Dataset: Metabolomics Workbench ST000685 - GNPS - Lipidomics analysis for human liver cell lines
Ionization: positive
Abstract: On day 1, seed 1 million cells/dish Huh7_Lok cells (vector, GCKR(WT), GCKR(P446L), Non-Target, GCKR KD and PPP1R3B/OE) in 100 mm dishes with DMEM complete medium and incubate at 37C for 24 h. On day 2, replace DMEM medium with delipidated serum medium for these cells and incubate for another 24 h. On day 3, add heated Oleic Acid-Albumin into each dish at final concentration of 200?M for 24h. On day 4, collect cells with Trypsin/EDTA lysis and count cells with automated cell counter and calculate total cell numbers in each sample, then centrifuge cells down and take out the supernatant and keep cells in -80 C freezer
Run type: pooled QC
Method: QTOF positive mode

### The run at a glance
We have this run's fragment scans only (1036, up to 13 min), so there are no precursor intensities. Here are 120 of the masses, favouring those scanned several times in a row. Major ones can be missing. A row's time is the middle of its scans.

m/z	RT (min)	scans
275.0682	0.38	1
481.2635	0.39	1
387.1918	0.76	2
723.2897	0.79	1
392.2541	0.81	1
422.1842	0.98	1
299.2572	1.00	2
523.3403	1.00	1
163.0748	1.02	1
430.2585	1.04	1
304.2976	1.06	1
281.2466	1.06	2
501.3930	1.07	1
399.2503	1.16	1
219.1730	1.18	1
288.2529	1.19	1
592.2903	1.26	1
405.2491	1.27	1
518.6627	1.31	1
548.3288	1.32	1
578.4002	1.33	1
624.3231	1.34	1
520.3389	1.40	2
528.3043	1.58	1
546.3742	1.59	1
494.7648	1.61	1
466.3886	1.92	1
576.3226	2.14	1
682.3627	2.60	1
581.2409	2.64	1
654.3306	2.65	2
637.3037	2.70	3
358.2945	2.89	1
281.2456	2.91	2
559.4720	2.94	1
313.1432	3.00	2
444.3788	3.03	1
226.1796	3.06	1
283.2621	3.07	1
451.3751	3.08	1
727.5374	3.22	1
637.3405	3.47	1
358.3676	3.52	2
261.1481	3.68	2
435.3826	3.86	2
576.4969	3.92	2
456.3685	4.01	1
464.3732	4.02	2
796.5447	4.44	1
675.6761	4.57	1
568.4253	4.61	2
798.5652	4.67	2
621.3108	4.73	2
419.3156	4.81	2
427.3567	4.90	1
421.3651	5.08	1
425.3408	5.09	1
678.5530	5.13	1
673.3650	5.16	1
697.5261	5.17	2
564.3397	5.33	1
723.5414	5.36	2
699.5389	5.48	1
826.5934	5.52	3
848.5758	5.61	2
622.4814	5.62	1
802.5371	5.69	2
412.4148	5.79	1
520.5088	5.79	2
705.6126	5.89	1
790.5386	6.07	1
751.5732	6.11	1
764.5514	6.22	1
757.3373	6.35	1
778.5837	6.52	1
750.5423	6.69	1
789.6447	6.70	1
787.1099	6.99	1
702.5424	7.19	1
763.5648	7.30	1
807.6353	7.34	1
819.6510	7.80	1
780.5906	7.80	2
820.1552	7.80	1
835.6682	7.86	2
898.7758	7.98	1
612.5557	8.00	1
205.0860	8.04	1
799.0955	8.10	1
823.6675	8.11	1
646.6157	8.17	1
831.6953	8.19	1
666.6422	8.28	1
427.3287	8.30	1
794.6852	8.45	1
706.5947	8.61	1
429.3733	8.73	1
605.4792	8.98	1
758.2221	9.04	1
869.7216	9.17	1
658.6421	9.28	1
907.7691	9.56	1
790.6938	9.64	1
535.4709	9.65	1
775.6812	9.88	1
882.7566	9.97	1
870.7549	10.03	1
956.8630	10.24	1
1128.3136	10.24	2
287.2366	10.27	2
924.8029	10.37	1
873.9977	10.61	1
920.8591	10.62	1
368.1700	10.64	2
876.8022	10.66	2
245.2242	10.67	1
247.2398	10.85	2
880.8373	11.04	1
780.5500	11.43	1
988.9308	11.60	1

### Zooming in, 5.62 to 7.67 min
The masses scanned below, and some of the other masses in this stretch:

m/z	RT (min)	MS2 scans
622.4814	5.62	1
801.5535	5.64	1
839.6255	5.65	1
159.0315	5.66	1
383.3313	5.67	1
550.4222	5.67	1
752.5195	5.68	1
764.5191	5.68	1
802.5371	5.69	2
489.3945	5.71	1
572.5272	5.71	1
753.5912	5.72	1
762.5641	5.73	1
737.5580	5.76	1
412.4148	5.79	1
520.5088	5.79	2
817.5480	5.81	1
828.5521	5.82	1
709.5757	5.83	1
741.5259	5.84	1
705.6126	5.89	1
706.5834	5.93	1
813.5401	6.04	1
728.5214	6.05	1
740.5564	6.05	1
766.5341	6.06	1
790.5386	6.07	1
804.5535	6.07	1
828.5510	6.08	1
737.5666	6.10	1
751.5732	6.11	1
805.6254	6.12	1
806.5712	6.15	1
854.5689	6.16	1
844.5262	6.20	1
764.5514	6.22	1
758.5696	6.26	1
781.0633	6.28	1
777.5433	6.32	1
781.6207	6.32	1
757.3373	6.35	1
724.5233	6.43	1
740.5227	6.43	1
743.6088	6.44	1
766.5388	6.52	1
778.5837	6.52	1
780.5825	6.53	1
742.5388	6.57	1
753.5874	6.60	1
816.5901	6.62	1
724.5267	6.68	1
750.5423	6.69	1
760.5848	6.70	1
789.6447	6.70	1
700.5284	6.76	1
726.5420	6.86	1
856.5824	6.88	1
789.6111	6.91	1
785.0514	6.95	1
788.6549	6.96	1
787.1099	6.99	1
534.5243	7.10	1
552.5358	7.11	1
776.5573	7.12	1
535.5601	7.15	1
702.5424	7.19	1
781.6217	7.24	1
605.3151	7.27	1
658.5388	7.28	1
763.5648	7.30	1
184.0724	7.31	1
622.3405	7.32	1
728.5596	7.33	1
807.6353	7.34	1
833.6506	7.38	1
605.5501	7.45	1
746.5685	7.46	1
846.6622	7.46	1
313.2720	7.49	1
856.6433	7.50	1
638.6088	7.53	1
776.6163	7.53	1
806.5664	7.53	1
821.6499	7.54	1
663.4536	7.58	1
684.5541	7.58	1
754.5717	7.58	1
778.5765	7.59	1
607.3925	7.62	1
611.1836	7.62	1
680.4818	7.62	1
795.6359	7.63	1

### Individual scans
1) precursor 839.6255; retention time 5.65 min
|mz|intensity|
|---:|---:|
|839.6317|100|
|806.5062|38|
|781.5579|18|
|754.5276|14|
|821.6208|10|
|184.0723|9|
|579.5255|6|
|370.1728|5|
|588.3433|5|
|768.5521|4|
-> Tentative composition C47H88N2O8P+.

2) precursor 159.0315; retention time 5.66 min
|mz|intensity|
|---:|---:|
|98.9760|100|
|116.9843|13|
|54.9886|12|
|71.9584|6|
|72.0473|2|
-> Likely inorganic or metal-containing ion.

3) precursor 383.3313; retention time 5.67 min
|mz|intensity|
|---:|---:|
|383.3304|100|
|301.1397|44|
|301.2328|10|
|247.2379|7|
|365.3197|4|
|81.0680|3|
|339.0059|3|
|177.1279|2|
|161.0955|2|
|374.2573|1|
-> Tentative composition C27H43O+. This spectrum alone may not be enough to confirm it.

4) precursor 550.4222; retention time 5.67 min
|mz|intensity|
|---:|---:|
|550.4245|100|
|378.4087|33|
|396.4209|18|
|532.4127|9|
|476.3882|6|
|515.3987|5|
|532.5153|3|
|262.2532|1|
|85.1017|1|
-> C29H61NO6P+; most likely C29H60NO6P as [M+H]+. No structure assigned.
Peak assignments:
  m/z 378.4087 C26H52N+
  m/z 396.4209 C26H54NO+
  m/z 476.3882 C26H55NO4P+ loss of C3H6O2
  m/z 532.4127 C29H59NO5P+ loss of H2O
  m/z 550.4245 C29H61NO6P+ (precursor)

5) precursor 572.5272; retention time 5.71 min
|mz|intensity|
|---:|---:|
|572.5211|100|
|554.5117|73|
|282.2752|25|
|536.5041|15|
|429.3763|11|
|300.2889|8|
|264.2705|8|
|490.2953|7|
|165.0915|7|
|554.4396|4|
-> Mass differences fit 2 H2O to 536.5041. Small ions: 165.0915 C10H13O2+. Formula: undetermined. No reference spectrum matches.

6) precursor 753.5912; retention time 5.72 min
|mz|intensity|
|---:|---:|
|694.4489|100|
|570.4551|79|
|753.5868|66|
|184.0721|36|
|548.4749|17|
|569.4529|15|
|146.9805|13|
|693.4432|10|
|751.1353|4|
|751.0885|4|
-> Tentative composition C43H82N2O6P+.

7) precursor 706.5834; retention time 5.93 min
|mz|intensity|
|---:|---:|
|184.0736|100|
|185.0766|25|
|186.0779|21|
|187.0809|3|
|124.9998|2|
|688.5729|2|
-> Formula candidates: C38H81N3O6P+ 0.28. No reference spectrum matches.

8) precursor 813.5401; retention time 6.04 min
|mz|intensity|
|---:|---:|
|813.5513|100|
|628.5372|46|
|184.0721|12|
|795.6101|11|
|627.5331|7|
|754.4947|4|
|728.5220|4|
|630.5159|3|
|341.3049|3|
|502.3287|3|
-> A weak lead: PS 37:5, C43H74NO10P, [M+NH4]+.
Peak assignments:
  m/z 184.0721 C5H15NO4P+
  m/z 341.3049 C21H41O3+
  m/z 502.3287 C26H49NO6P+
  m/z 728.5220 C40H75NO8P+ loss of C3H3NO2

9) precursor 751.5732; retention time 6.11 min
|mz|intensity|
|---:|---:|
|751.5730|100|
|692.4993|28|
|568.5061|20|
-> C41H81N2NaO6P+; most likely C41H81N2O6P as [M+Na]+. No structure assigned. Class: Sphingolipids.
Peak assignments:
  m/z 692.4993 C38H72NNaO6P+ loss of C3H9N
  m/z 751.5730 C41H81N2NaO6P+ (precursor)

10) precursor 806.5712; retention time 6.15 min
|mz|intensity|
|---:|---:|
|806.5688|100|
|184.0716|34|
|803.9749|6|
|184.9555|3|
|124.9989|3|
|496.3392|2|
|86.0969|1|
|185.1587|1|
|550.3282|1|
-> Level 3: PC 38:6 | C46H80NO8P | [M+H]+.
Peak assignments:
  m/z 86.0969 C5H12N+
  m/z 124.9989 C2H6O4P+
  m/z 806.5688 C46H81NO8P+ (precursor)

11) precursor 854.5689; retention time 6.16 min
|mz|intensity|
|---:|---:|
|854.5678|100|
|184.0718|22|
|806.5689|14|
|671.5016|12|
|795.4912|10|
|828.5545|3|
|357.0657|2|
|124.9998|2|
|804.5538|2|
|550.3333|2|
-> Likely the lipid PC 42:10 (C50H80NO8P, [M+H]+).
Peak assignments:
  m/z 124.9998 C2H6O4P+
  m/z 184.0718 C5H15NO4P+
  m/z 357.0657 C22H14O3P+
  m/z 795.4912 C47H72O8P+ loss of C3H9N
  m/z 804.5538 C46H79NO8P+ loss of C4H2
  m/z 828.5545 C48H79NO8P+ loss of C2H2
  m/z 854.5678 C50H81NO8P+ (precursor)

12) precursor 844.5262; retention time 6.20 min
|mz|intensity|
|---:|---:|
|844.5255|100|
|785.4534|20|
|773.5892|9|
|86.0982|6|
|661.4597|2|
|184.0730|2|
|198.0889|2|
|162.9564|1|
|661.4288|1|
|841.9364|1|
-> Comes out with scan 10, and together they fit one molecule, C46H80NO8P, as [M+H]+ there and [M+K]+ here. A weak lead: PC 38:6, C46H80NO8P, [M+K]+. This ion alone may not settle the call.
Peak assignments:
  m/z 785.4534 C43H71KO8P+ loss of C3H9N
  m/z 844.5255 C46H80KNO8P+ (precursor)

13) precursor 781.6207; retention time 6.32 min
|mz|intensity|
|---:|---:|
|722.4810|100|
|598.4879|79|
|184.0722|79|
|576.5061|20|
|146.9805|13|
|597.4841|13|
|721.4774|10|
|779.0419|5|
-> The ion is C45H86N2O6P+.

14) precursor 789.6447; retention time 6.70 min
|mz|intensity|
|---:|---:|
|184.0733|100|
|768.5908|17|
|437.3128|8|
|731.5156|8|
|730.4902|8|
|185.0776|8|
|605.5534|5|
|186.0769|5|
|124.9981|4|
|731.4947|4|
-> Tentative composition C44H90N2O7P+.
Peak assignments:
  m/z 124.9981 C4HN2O3+
  m/z 184.0733 C5H15NO4P+
  m/z 437.3128 C21H46N2O5P+

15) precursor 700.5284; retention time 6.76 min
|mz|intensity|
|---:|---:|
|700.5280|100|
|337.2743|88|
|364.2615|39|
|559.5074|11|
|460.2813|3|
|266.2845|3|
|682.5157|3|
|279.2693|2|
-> A weak lead: PE O-34:3, C39H74NO7P, [M+H]+.
Peak assignments:
  m/z 337.2743 C21H37O3+
  m/z 559.5074 C37H67O3+
  m/z 700.5280 C39H75NO7P+ (precursor)

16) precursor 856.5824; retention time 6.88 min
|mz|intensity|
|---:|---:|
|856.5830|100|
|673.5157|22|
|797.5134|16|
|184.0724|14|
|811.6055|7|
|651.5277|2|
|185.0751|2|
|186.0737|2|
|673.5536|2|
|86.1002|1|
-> C48H84NNaO8P+; most likely C48H84NO8P as [M+Na]+. No structure assigned. Class: Glycerophospholipids. A better scan would help confirm this.
Peak assignments:
  m/z 186.0737 C6H13NNaO4+
  m/z 856.5830 C48H84NNaO8P+ (precursor)

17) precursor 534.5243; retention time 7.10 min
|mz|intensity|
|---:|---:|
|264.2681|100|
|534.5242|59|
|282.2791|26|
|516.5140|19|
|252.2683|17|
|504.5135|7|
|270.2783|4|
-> The ion is C35H68NO2+. Class: Sphingolipids.
Peak assignments:
  m/z 252.2683 C17H34N+
  m/z 264.2681 C18H34N+
  m/z 282.2791 C18H36NO+
  m/z 504.5135 C34H66NO+ loss of CH2O
  m/z 516.5140 C35H66NO+ loss of H2O
  m/z 534.5242 C35H68NO2+ (precursor)

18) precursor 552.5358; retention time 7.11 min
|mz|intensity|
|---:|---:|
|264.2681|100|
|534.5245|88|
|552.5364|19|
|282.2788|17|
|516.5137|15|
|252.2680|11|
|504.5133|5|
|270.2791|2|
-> Cer 18:1;O2/17:0, C35H69NO3, [M+H]+; ceramide by its class-specific fragments. Double-bond positions are not determined.
Peak assignments:
  m/z 252.2680 C17H34N+
  m/z 264.2681 C18H34N+
  m/z 282.2788 C18H36NO+
  m/z 504.5133 C34H66NO+ loss of CH4O2
  m/z 516.5137 C35H66NO+ loss of 2 H2O
  m/z 534.5245 C35H68NO2+ loss of H2O
  m/z 552.5364 C35H70NO3+ (precursor)

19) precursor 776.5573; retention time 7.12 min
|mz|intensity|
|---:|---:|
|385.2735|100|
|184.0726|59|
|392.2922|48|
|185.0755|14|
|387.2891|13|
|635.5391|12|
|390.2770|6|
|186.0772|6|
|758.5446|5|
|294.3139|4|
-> The ion is C45H79NO7P+. Class: Glycerophospholipids.
Peak assignments:
  m/z 184.0726 C5H15NO4P+
  m/z 294.3139 C20H40N+
  m/z 385.2735 C25H37O3+
  m/z 387.2891 C25H39O3+
  m/z 635.5391 C43H71O3+
  m/z 758.5446 C45H77NO6P+ loss of H2O

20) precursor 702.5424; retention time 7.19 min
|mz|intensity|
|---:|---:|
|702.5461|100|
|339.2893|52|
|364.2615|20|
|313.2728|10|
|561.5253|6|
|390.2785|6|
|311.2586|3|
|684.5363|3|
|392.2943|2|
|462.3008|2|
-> C39H77NO7P+; most likely C39H76NO7P as [M+H]+. No structure assigned. Class: Glycerophospholipids.
Peak assignments:
  m/z 311.2586 C19H35O3+
  m/z 313.2728 C19H37O3+
  m/z 339.2893 C21H39O3+
  m/z 561.5253 C37H69O3+
  m/z 702.5461 C39H77NO7P+ (precursor)

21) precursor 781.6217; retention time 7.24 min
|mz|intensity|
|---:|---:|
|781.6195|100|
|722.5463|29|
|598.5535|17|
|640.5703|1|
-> C43H87N2NaO6P+; most likely C43H87N2O6P as [M+Na]+. No structure assigned. Class: Sphingolipids.
Peak assignments:
  m/z 722.5463 C40H78NNaO6P+ loss of C3H9N
  m/z 781.6195 C43H87N2NaO6P+ (precursor)

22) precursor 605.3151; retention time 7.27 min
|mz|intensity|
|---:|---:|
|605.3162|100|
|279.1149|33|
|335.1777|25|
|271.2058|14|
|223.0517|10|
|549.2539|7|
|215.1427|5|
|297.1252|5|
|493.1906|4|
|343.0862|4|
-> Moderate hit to Bis (2,4-di-tert-butylphenyl) pentaerythritol diphosphite, CC(C)(C)c1ccc(OP2OCC3(CO2)COP(Oc2ccc(C(C)(C)C)cc2C(C)(C)C)OC3)c(C(C)(C)C)c1; C33H50O6P2 as [M+H]+. The formula is firmer than the structure.
Peak assignments:
  m/z 215.1427 C15H19O+
  m/z 223.0517 C11H12O3P+
  m/z 271.2058 C19H27O+
  m/z 335.1777 C19H28O3P+
  m/z 605.3162 C33H51O6P2+ (precursor)

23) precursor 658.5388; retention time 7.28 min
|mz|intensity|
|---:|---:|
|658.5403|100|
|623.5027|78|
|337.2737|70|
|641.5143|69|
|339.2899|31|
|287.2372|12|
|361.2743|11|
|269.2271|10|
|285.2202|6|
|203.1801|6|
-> Fragments are those of a diacylglycerol. Mass fits DG 38:6, C41H68O5, as [M+NH4]+.
Peak assignments:
  m/z 203.1801 C15H23+
  m/z 269.2271 C20H29+
  m/z 285.2202 C20H29O+
  m/z 287.2372 C20H31O+
  m/z 337.2737 C21H37O3+
  m/z 339.2899 C21H39O3+
  m/z 361.2743 C23H37O3+
  m/z 623.5027 C41H67O4+ loss of H2O + NH3
  m/z 641.5143 C41H69O5+ loss of NH3
  m/z 658.5403 C41H72NO5+ (precursor)

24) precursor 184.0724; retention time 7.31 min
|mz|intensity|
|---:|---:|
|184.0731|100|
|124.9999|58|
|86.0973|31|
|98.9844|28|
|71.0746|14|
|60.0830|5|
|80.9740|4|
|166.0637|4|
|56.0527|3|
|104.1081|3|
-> Tentative composition C5H15NO4P+. May be an in-source fragment.
Peak assignments:
  m/z 80.9740 H2O3P+
  m/z 98.9844 H4O4P+ loss of C5H11N
  m/z 124.9999 C2H6O4P+ loss of C3H9N
  m/z 184.0731 C5H15NO4P+ (precursor)

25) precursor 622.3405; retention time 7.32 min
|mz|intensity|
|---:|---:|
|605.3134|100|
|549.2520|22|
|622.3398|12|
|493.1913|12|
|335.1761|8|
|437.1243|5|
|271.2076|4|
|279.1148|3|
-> Comes out with scan 22, and the two masses fit one molecule, C33H50O6P2, as [M+H]+ there and [M+NH4]+ here. Likely Bis (2,4-di-tert-butylphenyl) pentaerythritol diphosphite, CC(C)(C)c1ccc(OP2OCC3(CO2)COP(Oc2ccc(C(C)(C)C)cc2C(C)(C)C)OC3)c(C(C)(C)C)c1 (C33H50O6P2, [M+NH4]+).
Chance of each structure for C33H50O6P2 [M+NH4]+:
  Bis (2,4-di-tert-butylphenyl) pentaerythritol diphosphite, CC(C)(C)c1ccc(OP2OCC3(CO2)COP(Oc2ccc(C(C)(C)C)cc2C(C)(C)C)OC3)c(C(C)(C)C)c1, p=0.71
  none of these, p=0.29
Peak assignments:
  m/z 437.1243 C21H27O6P2+
  m/z 493.1913 C25H35O6P2+
  m/z 549.2520 C29H43O6P2+ loss of C4H11N
  m/z 605.3134 C33H51O6P2+ loss of NH3
  m/z 622.3398 C33H54NO6P2+ (precursor)

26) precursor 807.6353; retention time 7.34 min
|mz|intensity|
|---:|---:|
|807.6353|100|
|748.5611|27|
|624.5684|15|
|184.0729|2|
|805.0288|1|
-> Lipid SM 40:2;O2 (C45H89N2O6P, [M+Na]+); chains and positions are not fixed.
Peak assignments:
  m/z 748.5611 C42H80NNaO6P+ loss of C3H9N
  m/z 807.6353 C45H89N2NaO6P+ (precursor)

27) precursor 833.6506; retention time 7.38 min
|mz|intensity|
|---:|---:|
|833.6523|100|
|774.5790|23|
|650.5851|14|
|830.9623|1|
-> Lipid SM 42:3;O2 (C47H91N2O6P, [M+Na]+); chains and positions are not fixed.
Peak assignments:
  m/z 774.5790 C44H82NNaO6P+ loss of C3H9N
  m/z 833.6523 C47H91N2NaO6P+ (precursor)

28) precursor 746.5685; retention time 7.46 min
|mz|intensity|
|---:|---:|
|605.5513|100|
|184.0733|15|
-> The ion is C41H81NO8P+.
Peak assignments:
  m/z 184.0733 C5H15NO4P+
  m/z 605.5513 C39H73O4+

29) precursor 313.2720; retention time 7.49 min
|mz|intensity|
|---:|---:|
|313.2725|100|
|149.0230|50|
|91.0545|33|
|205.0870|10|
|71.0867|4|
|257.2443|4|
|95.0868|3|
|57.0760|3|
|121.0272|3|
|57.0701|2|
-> The ion is C19H37O3+.

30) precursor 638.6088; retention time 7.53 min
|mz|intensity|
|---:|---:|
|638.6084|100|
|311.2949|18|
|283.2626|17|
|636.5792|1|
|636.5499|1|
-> Tentative composition C40H80NO4+. A better scan would help confirm this.
Peak assignments:
  m/z 283.2626 C18H35O2+
  m/z 311.2949 C20H39O2+
  m/z 638.6084 C40H80NO4+ (precursor)

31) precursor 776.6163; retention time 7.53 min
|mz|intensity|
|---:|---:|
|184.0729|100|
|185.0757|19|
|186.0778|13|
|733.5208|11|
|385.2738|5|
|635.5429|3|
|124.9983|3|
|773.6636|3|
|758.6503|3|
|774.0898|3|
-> Lipid: PC 35:0 (C43H86NO8P, [M+H]+). Sum composition; the individual chains are not resolved.
Peak assignments:
  m/z 184.0729 C5H15NO4P+
  m/z 385.2738 C25H37O3+

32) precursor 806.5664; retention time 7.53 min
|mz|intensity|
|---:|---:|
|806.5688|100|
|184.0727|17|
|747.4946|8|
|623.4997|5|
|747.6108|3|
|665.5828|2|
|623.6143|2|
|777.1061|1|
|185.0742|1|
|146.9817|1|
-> C46H81NO8P+; most likely C46H80NO8P as [M+H]+. No structure assigned. Class: Glycerophospholipids.
Peak assignments:
  m/z 184.0727 C5H15NO4P+
  m/z 623.6143 C44H79O+
  m/z 665.5828 C45H77O3+
  m/z 747.4946 C43H72O8P+ loss of C3H9N
  m/z 806.5688 C46H81NO8P+ (precursor)

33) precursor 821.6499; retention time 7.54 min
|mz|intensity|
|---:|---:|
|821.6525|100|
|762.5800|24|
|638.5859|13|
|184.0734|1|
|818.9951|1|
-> C46H91N2NaO6P+; most likely C46H91N2O6P as [M+Na]+. No structure assigned.
Peak assignments:
  m/z 762.5800 C43H82NNaO6P+ loss of C3H9N
  m/z 821.6525 C46H91N2NaO6P+ (precursor)

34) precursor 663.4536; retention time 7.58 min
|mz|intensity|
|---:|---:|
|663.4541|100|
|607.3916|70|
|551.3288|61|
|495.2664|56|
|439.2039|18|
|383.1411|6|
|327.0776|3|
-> [M+H]+, C42H63O4P, CC(C)(C)c1ccc(OP(=O)(Oc2ccc(C(C)(C)C)cc2C(C)(C)C)Oc2ccc(C(C)(C)C)cc2C(C)(C)C)c(C(C)(C)C)c1, Tris(2,4-di-tert-butylphenyl)phosphate [level 2] A positional isomer or stereoisomer could give the same spectrum. Compound class: Organic phosphoric acids and derivatives.
Peak assignments:
  m/z 383.1411 C22H24O4P+
  m/z 439.2039 C26H32O4P+
  m/z 495.2664 C30H40O4P+
  m/z 551.3288 C34H48O4P+
  m/z 607.3916 C38H56O4P+ loss of C4H8
  m/z 663.4541 C42H64O4P+ (precursor)

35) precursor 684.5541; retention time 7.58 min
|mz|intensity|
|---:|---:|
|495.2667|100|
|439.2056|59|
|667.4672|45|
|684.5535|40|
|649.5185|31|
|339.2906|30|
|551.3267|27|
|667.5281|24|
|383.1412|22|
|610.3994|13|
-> The ion is C43H74NO5+. Some main peaks are unassigned, so the spectrum may be mixed.

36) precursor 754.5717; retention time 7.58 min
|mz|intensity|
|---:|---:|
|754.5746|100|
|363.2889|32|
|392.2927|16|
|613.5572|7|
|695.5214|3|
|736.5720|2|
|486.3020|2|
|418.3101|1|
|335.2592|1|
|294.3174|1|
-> A weak lead: PE O-38:4, C43H80NO7P, [M+H]+.
Peak assignments:
  m/z 363.2889 C23H39O3+
  m/z 613.5572 C41H73O3+
  m/z 754.5746 C43H81NO7P+ (precursor)

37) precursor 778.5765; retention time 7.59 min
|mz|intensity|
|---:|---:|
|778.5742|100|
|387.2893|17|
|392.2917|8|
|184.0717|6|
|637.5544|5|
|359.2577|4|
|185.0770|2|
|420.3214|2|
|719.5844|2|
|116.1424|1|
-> The ion is C45H81NO7P+. Class: Glycerophospholipids.
Peak assignments:
  m/z 116.1424 C7H18N+
  m/z 184.0717 C5H15NO4P+
  m/z 359.2577 C23H35O3+
  m/z 387.2893 C25H39O3+
  m/z 420.3214 C22H47NO4P+
  m/z 637.5544 C43H73O3+
  m/z 778.5742 C45H81NO7P+ (precursor)

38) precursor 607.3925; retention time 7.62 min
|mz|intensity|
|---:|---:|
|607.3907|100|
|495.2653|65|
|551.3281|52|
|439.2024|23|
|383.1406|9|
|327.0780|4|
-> C38H56O4P+; most likely C38H55O4P as [M+H]+. No structure assigned. Class: Organic phosphoric acids and derivatives.
Chance of each structure for C38H55O4P [M+H]+:
  CC(C)(C)c1ccc(OP(=O)(Oc2ccc(C(C)(C)C)cc2C(C)(C)C)Oc2ccc(C(C)(C)C)cc2C(C)(C)C)cc1 (in silico), p=0.16
  (2-tert-butylphenyl) bis(2,4-ditert-butylphenyl) phosphate, CC(C)(C)c1ccc(OP(=O)(Oc2ccccc2C(C)(C)C)Oc2ccc(C(C)(C)C)cc2C(C)(C)C)c(C(C)(C)C)c1, p=0.04
  none of these, p=0.80
Peak assignments:
  m/z 383.1406 C22H24O4P+
  m/z 439.2024 C26H32O4P+
  m/z 495.2653 C30H40O4P+
  m/z 551.3281 C34H48O4P+ loss of C4H8
  m/z 607.3907 C38H56O4P+ (precursor)

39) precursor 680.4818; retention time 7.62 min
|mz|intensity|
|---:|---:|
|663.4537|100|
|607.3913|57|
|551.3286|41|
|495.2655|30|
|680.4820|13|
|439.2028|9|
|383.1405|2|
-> Comes out with scan 34, and the two masses fit one molecule, C42H63O4P, as [M+H]+ there and [M+NH4]+ here. Likely Tris(2,4-di-tert-butylphenyl)phosphate, CC(C)(C)c1ccc(OP(=O)(Oc2ccc(C(C)(C)C)cc2C(C)(C)C)Oc2ccc(C(C)(C)C)cc2C(C)(C)C)c(C(C)(C)C)c1 (C42H63O4P, [M+NH4]+).
Chance of each structure for C42H63O4P [M+NH4]+:
  Tris(2,4-di-tert-butylphenyl)phosphate, CC(C)(C)c1ccc(OP(=O)(Oc2ccc(C(C)(C)C)cc2C(C)(C)C)Oc2ccc(C(C)(C)C)cc2C(C)(C)C)c(C(C)(C)C)c1, p=0.73
  tris(3,5-ditert-butylphenyl) phosphate, CC(C)(C)c1cc(OP(=O)(Oc2cc(C(C)(C)C)cc(C(C)(C)C)c2)Oc2cc(C(C)(C)C)cc(C(C)(C)C)c2)cc(C(C)(C)C)c1, p=0.04
  none of these, p=0.23
Peak assignments:
  m/z 439.2028 C26H32O4P+
  m/z 495.2655 C30H40O4P+
  m/z 551.3286 C34H48O4P+
  m/z 607.3913 C38H56O4P+ loss of C4H11N
  m/z 663.4537 C42H64O4P+ loss of NH3
  m/z 680.4820 C42H67NO4P+ (precursor)

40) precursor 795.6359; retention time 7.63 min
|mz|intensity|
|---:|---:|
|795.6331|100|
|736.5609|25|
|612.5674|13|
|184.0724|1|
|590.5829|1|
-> C44H89N2NaO6P+; most likely C44H89N2O6P as [M+Na]+. No structure assigned.
Peak assignments:
  m/z 736.5609 C41H80NNaO6P+ loss of C3H9N
  m/z 795.6331 C44H89N2NaO6P+ (precursor)

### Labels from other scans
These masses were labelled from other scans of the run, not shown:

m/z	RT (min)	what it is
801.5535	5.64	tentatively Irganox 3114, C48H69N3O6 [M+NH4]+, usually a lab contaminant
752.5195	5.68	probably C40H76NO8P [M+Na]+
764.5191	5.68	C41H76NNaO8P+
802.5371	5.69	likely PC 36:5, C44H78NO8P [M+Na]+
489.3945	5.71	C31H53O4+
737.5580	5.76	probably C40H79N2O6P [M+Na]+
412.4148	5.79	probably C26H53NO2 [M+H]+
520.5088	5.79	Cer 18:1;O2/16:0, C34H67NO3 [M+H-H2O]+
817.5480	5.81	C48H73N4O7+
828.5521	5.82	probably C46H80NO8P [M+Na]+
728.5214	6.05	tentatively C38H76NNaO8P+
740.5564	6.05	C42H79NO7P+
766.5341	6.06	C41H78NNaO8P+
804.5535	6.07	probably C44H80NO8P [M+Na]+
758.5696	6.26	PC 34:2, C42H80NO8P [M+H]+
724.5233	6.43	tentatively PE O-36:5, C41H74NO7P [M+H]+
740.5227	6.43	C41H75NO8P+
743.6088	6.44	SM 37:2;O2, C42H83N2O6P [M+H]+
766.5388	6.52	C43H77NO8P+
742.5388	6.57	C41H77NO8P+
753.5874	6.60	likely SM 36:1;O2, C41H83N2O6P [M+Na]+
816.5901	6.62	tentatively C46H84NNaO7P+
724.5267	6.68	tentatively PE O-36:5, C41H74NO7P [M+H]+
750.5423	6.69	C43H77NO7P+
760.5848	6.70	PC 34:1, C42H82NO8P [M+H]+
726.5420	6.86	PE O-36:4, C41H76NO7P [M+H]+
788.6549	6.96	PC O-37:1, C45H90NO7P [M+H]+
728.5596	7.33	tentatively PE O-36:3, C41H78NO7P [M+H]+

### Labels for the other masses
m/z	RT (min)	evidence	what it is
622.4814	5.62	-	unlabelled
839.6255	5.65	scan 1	tentatively C47H88N2O8P+
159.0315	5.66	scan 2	probably an inorganic or metal-containing ion
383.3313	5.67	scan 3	tentatively C27H43O+
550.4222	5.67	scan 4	probably C29H60NO6P [M+H]+
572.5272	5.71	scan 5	unlabelled
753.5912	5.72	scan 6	tentatively C43H82N2O6P+
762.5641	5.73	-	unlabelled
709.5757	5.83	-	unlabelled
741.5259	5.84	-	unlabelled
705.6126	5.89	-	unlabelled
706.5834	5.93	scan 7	unlabelled
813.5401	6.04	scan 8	tentatively PS 37:5, C43H74NO10P [M+NH4]+
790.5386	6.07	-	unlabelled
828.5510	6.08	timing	probably [M+Na]+ of the molecule that gives 806.5712 (PC 38:6)
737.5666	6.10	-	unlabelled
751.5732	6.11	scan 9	probably C41H81N2O6P [M+Na]+
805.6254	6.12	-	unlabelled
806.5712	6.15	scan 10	PC 38:6, C46H80NO8P [M+H]+
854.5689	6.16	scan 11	likely PC 42:10, C50H80NO8P [M+H]+
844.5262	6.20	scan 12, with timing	probably [M+K]+ of the molecule that gives 806.5712 (PC 38:6)
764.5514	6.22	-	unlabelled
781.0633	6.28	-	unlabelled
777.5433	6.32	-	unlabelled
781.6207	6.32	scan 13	probably C45H86N2O6P+
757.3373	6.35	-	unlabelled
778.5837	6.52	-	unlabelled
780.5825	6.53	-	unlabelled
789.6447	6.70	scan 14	tentatively C44H90N2O7P+
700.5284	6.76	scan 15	tentatively PE O-34:3, C39H74NO7P [M+H]+
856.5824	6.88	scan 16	probably C48H84NO8P [M+Na]+
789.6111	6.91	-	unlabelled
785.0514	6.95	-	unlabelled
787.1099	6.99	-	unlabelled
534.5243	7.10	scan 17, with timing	probably [M+H-H2O]+ of the molecule that gives 552.5358 (Cer 18:1;O2/17:0)
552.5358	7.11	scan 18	Cer 18:1;O2/17:0, C35H69NO3 [M+H]+
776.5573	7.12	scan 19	C45H79NO7P+
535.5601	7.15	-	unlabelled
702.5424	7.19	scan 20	probably C39H76NO7P [M+H]+
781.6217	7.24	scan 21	probably C43H87N2O6P [M+Na]+
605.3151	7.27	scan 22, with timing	probably [M+H]+ of the molecule that gives 622.3405 (C33H50O6P2), usually a lab contaminant
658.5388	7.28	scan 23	DG 38:6, C41H68O5 [M+NH4]+
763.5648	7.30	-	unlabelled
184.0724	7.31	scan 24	tentatively C5H15NO4P+
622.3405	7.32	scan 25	likely Bis (2,4-di-tert-butylphenyl) pentaerythritol diphosphite, C33H50O6P2 [M+NH4]+, usually a lab contaminant
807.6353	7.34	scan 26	SM 40:2;O2, C45H89N2O6P [M+Na]+
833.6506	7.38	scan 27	SM 42:3;O2, C47H91N2O6P [M+Na]+
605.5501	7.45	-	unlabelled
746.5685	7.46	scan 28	C41H81NO8P+
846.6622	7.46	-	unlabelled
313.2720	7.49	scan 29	probably C19H37O3+
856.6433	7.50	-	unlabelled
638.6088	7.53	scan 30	tentatively C40H80NO4+
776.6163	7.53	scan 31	PC 35:0, C43H86NO8P [M+H]+
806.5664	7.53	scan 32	probably C46H80NO8P [M+H]+
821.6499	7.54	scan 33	probably C46H91N2O6P [M+Na]+
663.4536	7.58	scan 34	putatively Tris(2,4-di-tert-butylphenyl)phosphate, C42H63O4P [M+H]+, usually a lab contaminant
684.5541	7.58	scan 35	probably C43H74NO5+ (the spectrum may be mixed)
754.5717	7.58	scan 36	tentatively PE O-38:4, C43H80NO7P [M+H]+
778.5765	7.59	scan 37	C45H81NO7P+
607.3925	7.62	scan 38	probably C38H55O4P [M+H]+
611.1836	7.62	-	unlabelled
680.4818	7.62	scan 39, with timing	probably [M+NH4]+ of the molecule that gives 663.4536 (putatively Tris(2,4-di-tert-butylphenyl)phosphate), usually a lab contaminant
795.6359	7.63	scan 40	probably C44H89N2O6P [M+Na]+

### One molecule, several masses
- At 6.15 min, 3 masses probably come from one molecule, PC 38:6 (C46H80NO8P): 806.5712 [M+H]+, 828.5510 [M+Na]+ and 844.5262 [M+K]+.
- At 7.11 min, 2 masses probably come from one molecule, Cer 18:1;O2/17:0 (C35H69NO3): 552.5358 [M+H]+ and 534.5243 [M+H-H2O]+.
- At 7.32 min, 2 masses probably come from one molecule, likely Bis (2,4-di-tert-butylphenyl) pentaerythritol diphosphite (C33H50O6P2), usually a lab contaminant: 622.3405 [M+NH4]+ and 605.3151 [M+H]+.
- At 7.58 min, 2 masses probably come from one molecule, putatively Tris(2,4-di-tert-butylphenyl)phosphate (C42H63O4P), usually a lab contaminant: 663.4536 [M+H]+ and 680.4818 [M+NH4]+.